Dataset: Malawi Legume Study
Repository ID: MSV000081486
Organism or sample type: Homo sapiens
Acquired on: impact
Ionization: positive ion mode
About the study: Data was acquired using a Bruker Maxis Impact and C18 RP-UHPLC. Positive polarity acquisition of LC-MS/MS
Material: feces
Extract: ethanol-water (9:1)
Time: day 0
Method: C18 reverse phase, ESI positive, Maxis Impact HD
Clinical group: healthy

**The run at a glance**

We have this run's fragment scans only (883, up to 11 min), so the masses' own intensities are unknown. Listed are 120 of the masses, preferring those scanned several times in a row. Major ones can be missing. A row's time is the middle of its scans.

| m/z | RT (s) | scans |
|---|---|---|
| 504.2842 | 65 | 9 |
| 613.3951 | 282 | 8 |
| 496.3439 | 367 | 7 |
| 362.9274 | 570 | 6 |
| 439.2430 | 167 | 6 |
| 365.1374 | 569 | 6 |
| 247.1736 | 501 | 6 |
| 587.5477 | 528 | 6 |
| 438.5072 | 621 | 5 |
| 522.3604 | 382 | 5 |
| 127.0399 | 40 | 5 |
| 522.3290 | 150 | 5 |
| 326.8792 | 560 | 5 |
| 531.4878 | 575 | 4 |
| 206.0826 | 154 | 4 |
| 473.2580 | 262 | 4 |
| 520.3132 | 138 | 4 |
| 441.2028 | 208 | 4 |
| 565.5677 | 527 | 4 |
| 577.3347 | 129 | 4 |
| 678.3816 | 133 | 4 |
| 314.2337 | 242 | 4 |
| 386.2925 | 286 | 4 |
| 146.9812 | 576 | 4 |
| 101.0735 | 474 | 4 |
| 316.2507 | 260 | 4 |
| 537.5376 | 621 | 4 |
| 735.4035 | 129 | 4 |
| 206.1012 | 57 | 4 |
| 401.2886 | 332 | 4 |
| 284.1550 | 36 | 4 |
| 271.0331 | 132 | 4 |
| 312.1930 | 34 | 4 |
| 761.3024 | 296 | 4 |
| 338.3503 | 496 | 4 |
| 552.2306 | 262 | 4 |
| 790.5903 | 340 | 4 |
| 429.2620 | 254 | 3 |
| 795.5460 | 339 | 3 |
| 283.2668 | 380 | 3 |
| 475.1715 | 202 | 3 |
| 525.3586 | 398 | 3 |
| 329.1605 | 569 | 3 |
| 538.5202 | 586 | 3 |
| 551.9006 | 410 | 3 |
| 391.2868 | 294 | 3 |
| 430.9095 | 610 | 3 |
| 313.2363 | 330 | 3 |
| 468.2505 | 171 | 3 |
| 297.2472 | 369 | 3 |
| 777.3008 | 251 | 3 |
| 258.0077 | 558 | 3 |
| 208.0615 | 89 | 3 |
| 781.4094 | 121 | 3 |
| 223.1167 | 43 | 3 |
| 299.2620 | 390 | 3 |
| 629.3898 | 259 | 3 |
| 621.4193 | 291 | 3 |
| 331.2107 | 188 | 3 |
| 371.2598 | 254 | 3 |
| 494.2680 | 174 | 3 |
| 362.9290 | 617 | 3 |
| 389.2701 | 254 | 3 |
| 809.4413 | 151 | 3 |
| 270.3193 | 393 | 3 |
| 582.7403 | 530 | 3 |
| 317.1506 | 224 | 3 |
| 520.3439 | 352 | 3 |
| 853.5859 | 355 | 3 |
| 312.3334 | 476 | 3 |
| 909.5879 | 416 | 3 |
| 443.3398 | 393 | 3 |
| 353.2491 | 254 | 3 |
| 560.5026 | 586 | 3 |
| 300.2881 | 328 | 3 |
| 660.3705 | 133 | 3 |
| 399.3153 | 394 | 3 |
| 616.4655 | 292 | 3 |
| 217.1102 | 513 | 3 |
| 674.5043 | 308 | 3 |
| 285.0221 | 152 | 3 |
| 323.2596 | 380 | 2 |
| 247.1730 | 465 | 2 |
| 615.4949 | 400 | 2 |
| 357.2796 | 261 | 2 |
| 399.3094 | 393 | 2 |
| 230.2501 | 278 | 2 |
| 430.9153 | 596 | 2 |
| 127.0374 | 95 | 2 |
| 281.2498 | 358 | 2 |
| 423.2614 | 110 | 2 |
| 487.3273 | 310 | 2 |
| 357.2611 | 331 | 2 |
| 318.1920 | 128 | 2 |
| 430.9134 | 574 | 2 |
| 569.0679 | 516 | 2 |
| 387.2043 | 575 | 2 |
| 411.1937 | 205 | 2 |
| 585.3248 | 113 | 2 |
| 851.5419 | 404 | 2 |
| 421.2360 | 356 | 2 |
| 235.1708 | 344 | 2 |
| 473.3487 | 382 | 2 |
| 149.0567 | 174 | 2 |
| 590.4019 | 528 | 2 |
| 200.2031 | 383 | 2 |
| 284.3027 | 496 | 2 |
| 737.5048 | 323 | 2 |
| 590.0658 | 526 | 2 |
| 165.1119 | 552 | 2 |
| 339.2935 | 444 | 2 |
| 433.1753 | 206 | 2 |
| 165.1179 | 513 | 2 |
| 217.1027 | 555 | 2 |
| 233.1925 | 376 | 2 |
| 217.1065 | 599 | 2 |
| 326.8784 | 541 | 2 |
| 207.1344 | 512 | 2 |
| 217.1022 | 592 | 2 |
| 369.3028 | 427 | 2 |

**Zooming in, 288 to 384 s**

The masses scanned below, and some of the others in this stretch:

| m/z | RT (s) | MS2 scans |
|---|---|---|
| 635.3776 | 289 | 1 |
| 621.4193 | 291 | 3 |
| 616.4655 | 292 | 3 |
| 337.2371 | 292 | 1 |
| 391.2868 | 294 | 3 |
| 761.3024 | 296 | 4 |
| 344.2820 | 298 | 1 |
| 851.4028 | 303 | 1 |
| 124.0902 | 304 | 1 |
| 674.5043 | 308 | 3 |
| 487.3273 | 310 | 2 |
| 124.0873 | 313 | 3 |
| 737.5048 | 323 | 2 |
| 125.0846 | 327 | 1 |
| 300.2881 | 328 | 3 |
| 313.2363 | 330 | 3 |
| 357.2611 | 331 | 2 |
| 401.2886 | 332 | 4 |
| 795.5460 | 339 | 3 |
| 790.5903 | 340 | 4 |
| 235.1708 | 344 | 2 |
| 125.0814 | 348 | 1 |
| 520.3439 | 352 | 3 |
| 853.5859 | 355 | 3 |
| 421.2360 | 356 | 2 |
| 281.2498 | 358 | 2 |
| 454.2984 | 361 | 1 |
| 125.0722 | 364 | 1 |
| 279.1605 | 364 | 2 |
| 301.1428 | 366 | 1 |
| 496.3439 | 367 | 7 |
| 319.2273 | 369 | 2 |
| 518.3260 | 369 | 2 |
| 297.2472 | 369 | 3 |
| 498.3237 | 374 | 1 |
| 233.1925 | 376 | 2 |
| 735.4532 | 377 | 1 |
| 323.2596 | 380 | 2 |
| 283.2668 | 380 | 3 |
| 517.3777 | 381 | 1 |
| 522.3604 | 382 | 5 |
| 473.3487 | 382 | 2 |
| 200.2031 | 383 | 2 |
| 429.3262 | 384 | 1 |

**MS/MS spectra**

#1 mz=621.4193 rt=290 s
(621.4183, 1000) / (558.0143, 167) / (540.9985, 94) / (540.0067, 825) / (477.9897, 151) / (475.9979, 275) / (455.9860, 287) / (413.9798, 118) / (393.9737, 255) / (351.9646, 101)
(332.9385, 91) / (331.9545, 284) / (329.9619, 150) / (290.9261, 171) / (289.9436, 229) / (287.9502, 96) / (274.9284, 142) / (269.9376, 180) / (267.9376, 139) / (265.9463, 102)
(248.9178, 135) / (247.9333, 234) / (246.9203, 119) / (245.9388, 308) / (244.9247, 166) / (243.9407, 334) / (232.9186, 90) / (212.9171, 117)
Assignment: The ion is C30H62NaO11+. This ion alone may not settle the call. Much of the strong signal is not assigned to this ion.

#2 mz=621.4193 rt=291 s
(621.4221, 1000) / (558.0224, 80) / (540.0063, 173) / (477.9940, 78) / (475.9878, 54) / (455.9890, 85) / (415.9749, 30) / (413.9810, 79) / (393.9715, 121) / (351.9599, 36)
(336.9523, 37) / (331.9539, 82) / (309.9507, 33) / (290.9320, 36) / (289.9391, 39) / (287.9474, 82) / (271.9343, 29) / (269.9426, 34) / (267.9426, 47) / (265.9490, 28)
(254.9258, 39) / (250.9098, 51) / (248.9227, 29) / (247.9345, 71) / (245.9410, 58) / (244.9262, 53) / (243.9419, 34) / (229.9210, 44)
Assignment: The ion is C30H62NaO11+. This ion alone may not settle the call.

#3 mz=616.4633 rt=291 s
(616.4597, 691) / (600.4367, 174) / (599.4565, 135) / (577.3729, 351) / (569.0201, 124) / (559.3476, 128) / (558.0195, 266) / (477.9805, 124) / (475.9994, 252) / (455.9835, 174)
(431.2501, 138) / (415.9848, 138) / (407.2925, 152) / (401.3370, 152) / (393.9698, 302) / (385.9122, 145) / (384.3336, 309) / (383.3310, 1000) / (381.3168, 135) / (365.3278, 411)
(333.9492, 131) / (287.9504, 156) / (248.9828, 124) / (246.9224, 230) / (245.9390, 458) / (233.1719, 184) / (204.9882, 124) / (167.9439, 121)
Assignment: The ion is C30H66NO11+. This scan alone may not settle the call. Much of the strong signal is not assigned to this ion.

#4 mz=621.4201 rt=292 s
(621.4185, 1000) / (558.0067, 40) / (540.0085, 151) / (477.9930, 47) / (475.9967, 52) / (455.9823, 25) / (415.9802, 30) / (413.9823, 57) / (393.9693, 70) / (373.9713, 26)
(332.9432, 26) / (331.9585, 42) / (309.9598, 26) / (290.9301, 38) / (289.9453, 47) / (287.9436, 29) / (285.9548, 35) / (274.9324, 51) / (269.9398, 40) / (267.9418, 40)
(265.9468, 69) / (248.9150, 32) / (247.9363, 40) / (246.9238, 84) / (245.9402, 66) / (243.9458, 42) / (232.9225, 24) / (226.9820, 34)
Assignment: The ion is C30H62NaO11+. This ion alone may not settle the call.

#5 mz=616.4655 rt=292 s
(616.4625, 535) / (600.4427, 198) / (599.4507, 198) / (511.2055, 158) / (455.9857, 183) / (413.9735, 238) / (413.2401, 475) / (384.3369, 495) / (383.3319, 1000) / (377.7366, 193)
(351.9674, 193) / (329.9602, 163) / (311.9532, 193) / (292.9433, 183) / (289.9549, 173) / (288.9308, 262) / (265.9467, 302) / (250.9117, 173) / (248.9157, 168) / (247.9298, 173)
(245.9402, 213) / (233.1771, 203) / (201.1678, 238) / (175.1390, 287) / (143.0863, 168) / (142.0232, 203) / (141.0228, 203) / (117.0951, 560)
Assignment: Best ion formula, uncertain: C30H66NO11+. This scan alone may not settle the call. Much of the strong signal is not assigned to this ion.

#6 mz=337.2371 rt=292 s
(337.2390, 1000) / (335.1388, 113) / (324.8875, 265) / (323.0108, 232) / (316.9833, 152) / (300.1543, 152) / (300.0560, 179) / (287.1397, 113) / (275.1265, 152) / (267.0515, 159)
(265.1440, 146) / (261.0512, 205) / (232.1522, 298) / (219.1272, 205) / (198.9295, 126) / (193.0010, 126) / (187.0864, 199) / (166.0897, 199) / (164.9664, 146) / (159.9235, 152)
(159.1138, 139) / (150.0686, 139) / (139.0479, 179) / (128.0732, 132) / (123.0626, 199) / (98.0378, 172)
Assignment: Best ion formula, uncertain: C20H33O4+. This scan alone may not settle the call.

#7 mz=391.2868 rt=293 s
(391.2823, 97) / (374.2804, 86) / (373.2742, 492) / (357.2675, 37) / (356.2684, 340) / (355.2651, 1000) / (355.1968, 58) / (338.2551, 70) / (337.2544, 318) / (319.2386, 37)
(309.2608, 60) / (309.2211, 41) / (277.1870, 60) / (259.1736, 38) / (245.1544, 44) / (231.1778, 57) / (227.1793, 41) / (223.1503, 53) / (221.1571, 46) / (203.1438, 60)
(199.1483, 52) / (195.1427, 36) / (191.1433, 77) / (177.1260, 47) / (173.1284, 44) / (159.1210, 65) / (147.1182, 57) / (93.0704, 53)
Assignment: Level 3: C24H38O4 | [M+H]+ | 3a,7k-chenodeoxy-cholic-acid or isomer | CC(CCC(=O)O)C1CCC2C3C(=O)CC4CC(O)CCC4(C)C3CCC12C. Class: Steroids and steroid derivatives.
Fragment ions:
  191.1433 = C13H19O+
  199.1483 = C15H19+
  227.1793 = C17H23+
  337.2544 = C24H33O+ loss of 3 H2O
  355.2651 = C24H35O2+ loss of 2 H2O
  373.2742 = C24H37O3+ loss of H2O
  391.2823 = C24H39O4+ precursor

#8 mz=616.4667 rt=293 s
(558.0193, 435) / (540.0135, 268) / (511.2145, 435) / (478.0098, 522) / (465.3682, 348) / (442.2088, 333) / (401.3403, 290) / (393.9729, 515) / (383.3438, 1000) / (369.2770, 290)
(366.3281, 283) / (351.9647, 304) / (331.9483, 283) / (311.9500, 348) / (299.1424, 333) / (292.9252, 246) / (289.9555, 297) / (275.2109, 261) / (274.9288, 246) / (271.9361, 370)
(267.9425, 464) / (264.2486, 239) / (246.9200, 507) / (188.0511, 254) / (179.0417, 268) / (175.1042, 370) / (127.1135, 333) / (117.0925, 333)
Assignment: Best ion formula, uncertain: C30H66NO11+. This scan alone may not settle the call. Much of the strong signal is not assigned to this ion.

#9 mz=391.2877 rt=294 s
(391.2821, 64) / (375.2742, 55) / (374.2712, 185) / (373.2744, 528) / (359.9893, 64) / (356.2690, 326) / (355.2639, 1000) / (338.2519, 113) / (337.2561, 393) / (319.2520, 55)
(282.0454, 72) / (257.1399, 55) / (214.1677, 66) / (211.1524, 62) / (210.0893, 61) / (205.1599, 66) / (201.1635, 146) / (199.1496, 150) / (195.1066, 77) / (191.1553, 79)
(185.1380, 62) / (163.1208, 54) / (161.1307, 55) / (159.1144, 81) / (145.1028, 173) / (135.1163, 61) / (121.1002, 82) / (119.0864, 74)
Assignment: The ion is C24H39O4+. This scan alone may not settle the call.
Fragment ions:
  119.0864 = C9H11+
  121.1002 = C9H13+
  135.1163 = C10H15+
  199.1496 = C15H19+
  201.1635 = C15H21+
  205.1599 = C14H21O+
  355.2639 = C24H35O2+ loss of 2 H2O
  373.2744 = C24H37O3+ loss of H2O
  391.2821 = C24H39O4+ precursor

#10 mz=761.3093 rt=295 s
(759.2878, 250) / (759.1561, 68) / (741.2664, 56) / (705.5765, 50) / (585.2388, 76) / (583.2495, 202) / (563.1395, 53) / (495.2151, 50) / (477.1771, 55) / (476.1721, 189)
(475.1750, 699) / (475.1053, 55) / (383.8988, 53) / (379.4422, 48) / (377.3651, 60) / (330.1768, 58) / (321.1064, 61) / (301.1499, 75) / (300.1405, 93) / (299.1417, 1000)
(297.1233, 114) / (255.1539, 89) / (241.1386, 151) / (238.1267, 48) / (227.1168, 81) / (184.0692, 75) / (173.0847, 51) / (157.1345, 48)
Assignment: Best ion formula, uncertain: C39H45N4O12+. This scan alone may not settle the call.
Chance of each structure for C39H44N4O12 [M+H]+:
  Bilirubin glucuronide, C=CC1=C(C)C(=Cc2[nH]c(Cc3[nH]c(C=C4NC(=O)C(C)=C4C=C)c(C)c3CCC(=O)O)c(CCC(=O)OC3OC(C(=O)O)C(O)C(O)C3O)c2C)NC1=O (17%)
  mono(glucosyluronic acid)bilirubin, C=CC1=C(C)C(=Cc2[nH]c(Cc3[nH]c(C=C4NC(=O)C(C)=C4C=C)c(C)c3CCC(=O)OC3OC(C(=O)O)C(O)C(O)C3O)c(CCC(=O)O)c2C)NC1=O (10%)
  C=CC1=C(C)C(=Cc2[nH]c(Cc3[nH]c(C=C4NC(=O)C(C)=C4C=C)c(C)c3CCC(=O)O)c(CCC(=O)OC3C(O)OC(C(=O)O)C(O)C3O)c2C)NC1=O (5%)
  none of these (68%)
Fragment ions:
  157.1345 = C8H17N2O+
  227.1168 = C14H15N2O+
  241.1386 = C8H21N2O6+
  255.1539 = C9H23N2O6+
  297.1233 = C17H17N2O3+
  330.1768 = C12H28NO9+
  475.1053 = C26H19O9+
  476.1721 = C27H26NO7+
  563.1395 = C27H23N4O10+

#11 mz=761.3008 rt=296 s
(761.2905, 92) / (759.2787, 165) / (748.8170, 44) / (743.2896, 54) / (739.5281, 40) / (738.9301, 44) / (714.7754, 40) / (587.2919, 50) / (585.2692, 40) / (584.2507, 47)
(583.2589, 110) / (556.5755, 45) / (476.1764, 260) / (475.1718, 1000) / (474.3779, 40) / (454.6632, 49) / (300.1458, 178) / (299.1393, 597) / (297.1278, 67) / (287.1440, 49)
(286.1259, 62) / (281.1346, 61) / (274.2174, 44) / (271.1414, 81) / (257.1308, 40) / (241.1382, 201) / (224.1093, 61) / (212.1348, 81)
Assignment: Best ion formula, uncertain: C39H45N4O12+.
Fragment ions:
  241.1382 = C8H21N2O6+
  271.1414 = C11H19N4O4+
  274.2174 = C18H28NO+
  286.1259 = C8H20N3O8+
  299.1393 = C17H19N2O3+
  300.1458 = C14H22NO6+
  743.2896 = C39H43N4O11+ loss of H2O

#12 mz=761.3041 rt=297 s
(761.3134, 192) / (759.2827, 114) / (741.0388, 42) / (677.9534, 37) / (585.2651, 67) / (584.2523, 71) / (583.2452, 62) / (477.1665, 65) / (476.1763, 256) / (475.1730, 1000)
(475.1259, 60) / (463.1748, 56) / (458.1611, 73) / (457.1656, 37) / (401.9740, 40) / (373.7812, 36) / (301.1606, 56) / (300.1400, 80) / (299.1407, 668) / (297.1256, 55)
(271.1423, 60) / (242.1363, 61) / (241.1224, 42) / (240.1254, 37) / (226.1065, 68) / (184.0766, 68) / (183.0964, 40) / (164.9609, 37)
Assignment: Likely formula C39H44N4O12 ([M+H]+, ion C39H45N4O12+). Likely class: Tetrapyrroles and derivatives.
Chance of each structure for C39H44N4O12 [M+H]+:
  Bilirubin glucuronide, C=CC1=C(C)C(=Cc2[nH]c(Cc3[nH]c(C=C4NC(=O)C(C)=C4C=C)c(C)c3CCC(=O)O)c(CCC(=O)OC3OC(C(=O)O)C(O)C(O)C3O)c2C)NC1=O (21%)
  mono(glucosyluronic acid)bilirubin, C=CC1=C(C)C(=Cc2[nH]c(Cc3[nH]c(C=C4NC(=O)C(C)=C4C=C)c(C)c3CCC(=O)OC3OC(C(=O)O)C(O)C(O)C3O)c(CCC(=O)O)c2C)NC1=O (12%)
  C=CC1=C(C)C(=CC2=NC(Cc3[nH]c(C=C4NC(=O)C(C)=C4C=C)c(C)c3CCC(=O)OC3OC(C(=O)O)C(O)C(O)C3O)C(CCC(=O)O)=C2C)NC1=O (9%)
  C=CC1=C(C)C(=Cc2[nH]c(Cc3[nH]c(C=C4NC(=O)C(C)=C4C=C)c(C)c3CCC(=O)O)c(CCC(=O)OC3C(O)OC(C(=O)O)C(O)C3O)c2C)NC1=O (5%)
  none of these (53%)
Fragment ions:
  183.0964 = C5H15N2O5+
  184.0766 = C12H10NO+
  226.1065 = C11H16NO4+
  241.1224 = C16H17O2+
  242.1363 = C7H20N3O6+
  299.1407 = C17H19N2O3+
  458.1611 = C27H24NO6+
  583.2452 = C34H35N2O7+

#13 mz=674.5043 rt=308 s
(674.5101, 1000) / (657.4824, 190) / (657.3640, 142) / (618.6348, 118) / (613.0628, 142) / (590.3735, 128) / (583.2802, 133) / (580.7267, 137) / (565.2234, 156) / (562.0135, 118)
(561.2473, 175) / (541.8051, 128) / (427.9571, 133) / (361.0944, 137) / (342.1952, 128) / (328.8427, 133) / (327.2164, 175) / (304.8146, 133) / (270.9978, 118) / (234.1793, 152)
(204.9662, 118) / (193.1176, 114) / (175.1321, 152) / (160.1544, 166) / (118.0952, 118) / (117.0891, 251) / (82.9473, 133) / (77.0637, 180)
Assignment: Best ion formula, uncertain: C33H72NO12+. This scan alone may not settle the call. Much of the strong signal is not assigned to this ion.

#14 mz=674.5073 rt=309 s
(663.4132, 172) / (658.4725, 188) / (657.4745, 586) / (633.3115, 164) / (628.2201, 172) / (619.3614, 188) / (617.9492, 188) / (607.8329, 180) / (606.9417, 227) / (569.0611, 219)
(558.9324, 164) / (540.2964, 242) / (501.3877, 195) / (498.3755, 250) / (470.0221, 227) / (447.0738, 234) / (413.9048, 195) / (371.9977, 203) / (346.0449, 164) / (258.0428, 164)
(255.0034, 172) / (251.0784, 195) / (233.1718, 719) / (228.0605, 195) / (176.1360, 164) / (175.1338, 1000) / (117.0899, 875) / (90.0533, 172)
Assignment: Best ion formula, uncertain: C33H72NO12+. This scan alone may not settle the call.

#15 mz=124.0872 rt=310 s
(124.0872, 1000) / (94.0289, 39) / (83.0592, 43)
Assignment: The ion is C6H10N3+. This scan alone may not settle the call.
Fragment ions:
  83.0592 = C4H7N2+ loss of C2H3N
  124.0872 = C6H10N3+ precursor

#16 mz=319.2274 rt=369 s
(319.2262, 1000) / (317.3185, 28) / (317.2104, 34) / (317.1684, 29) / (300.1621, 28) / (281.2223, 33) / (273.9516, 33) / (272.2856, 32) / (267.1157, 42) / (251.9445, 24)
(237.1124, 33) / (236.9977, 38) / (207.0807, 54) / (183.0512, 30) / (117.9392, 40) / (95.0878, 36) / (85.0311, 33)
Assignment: Best ion formula, uncertain: C20H31O3+. This scan alone may not settle the call.

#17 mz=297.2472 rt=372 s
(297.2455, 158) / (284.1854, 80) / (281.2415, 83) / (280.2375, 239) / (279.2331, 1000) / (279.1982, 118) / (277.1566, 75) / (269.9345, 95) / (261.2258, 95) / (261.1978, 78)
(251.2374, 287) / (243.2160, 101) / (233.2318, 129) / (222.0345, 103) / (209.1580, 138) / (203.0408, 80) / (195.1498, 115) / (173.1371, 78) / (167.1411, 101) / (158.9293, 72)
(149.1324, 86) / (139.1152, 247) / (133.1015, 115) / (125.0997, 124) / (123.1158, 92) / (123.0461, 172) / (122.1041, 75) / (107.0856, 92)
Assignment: Losses from the precursor: 3 H2O to 243.2160, CH2O2 + H2O to 233.2318.

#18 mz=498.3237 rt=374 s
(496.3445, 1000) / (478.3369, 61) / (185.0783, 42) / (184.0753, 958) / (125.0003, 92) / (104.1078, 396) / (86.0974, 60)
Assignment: Small ions: 104.1078 C5H14NO+, 86.0974 C5H12N+. Commonly read as 104.1078 (choline), though other structures fit.

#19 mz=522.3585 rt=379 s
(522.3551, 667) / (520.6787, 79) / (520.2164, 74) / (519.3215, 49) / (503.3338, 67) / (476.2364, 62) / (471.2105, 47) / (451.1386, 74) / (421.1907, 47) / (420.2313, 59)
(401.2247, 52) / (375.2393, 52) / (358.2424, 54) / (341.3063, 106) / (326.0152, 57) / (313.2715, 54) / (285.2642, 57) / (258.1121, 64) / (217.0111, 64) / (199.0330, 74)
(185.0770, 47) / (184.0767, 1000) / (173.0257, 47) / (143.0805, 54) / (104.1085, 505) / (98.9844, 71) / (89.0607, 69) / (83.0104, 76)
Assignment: Best ion formula, uncertain: C26H53NO7P+.
Fragment ions:
  98.9844 = H4O4P+
  184.0767 = C12H10NO+
  313.2715 = C19H37O3+
  341.3063 = C21H41O3+
  522.3551 = C26H53NO7P+ precursor

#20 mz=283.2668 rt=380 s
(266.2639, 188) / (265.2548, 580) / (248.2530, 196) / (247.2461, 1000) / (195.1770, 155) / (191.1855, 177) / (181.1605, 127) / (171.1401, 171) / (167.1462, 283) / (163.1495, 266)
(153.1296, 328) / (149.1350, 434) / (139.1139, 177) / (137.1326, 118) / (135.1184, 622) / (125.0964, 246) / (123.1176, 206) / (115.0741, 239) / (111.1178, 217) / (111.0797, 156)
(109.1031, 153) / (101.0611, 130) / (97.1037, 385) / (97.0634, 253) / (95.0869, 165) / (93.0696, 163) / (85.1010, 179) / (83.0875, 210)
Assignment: Losses from the precursor: H2O to 265.2548, 2 H2O to 247.2461.

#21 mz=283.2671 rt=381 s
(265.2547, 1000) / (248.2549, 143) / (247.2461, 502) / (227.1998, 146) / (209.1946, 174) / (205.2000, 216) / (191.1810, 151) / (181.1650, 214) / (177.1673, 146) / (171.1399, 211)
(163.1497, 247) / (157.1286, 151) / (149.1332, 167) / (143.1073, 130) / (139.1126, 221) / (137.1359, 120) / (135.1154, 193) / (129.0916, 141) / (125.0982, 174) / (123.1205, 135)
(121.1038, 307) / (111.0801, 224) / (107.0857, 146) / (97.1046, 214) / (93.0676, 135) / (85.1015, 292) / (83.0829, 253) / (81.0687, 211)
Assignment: Losses from the precursor: 2 H2O to 247.2461.

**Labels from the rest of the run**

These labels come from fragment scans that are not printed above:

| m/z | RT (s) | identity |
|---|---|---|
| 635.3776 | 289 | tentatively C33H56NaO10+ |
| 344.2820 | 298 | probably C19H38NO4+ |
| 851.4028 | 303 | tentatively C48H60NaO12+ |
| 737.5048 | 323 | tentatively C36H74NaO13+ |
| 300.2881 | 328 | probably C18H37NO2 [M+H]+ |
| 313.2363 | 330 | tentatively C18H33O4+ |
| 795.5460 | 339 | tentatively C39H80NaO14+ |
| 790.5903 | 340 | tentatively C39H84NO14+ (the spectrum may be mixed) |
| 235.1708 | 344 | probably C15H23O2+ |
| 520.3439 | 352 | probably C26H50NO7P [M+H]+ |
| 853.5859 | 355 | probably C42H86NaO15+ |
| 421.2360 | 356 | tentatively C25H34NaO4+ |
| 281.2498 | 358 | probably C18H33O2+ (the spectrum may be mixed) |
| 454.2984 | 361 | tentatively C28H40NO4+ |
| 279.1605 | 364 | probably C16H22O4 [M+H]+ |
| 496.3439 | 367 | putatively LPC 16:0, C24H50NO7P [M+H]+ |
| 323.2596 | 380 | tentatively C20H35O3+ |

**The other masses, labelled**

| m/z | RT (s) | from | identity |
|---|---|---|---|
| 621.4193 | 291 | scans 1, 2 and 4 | probably C30H62NaO11+ (the spectrum may be mixed) |
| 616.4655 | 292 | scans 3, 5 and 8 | probably C30H66NO11+ (the spectrum may be mixed) |
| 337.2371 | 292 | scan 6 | tentatively C20H33O4+ |
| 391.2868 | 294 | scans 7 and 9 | tentatively 3a,7k-chenodeoxy-cholic-acid or an isomer, C24H38O4 [M+H]+ |
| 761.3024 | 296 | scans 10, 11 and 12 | probably C39H44N4O12 [M+H]+ |
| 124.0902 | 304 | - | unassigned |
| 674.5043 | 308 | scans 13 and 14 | tentatively C33H72NO12+ (the spectrum may be mixed) |
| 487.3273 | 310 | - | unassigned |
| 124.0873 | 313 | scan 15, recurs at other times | probably C6H10N3+ (perhaps background, or a peak's tail) |
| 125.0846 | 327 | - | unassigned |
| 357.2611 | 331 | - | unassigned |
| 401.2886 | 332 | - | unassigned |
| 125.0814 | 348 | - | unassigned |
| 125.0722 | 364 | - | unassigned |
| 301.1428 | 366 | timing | probably [M+Na]+ of the molecule that gives 279.1605 (C16H22O4) |
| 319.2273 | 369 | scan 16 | tentatively C20H31O3+ |
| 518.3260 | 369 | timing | probably [M+Na]+ of the molecule that gives 496.3439 (putatively LPC 16:0) |
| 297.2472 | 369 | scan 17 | unassigned |
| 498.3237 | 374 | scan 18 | unassigned |
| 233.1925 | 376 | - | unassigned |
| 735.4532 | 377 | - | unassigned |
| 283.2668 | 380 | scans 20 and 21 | unassigned |
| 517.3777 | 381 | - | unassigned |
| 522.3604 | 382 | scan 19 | tentatively C26H53NO7P+ |
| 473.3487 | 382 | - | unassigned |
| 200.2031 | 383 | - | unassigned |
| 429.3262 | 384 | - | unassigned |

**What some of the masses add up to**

- At 364 s, 2 masses probably come from one molecule, C16H22O4: 279.1605 [M+H]+ and 301.1428 [M+Na]+.
- At 367 s, 2 masses probably come from one molecule, putatively LPC 16:0 (C24H50NO7P): 496.3439 [M+H]+ and 518.3260 [M+Na]+.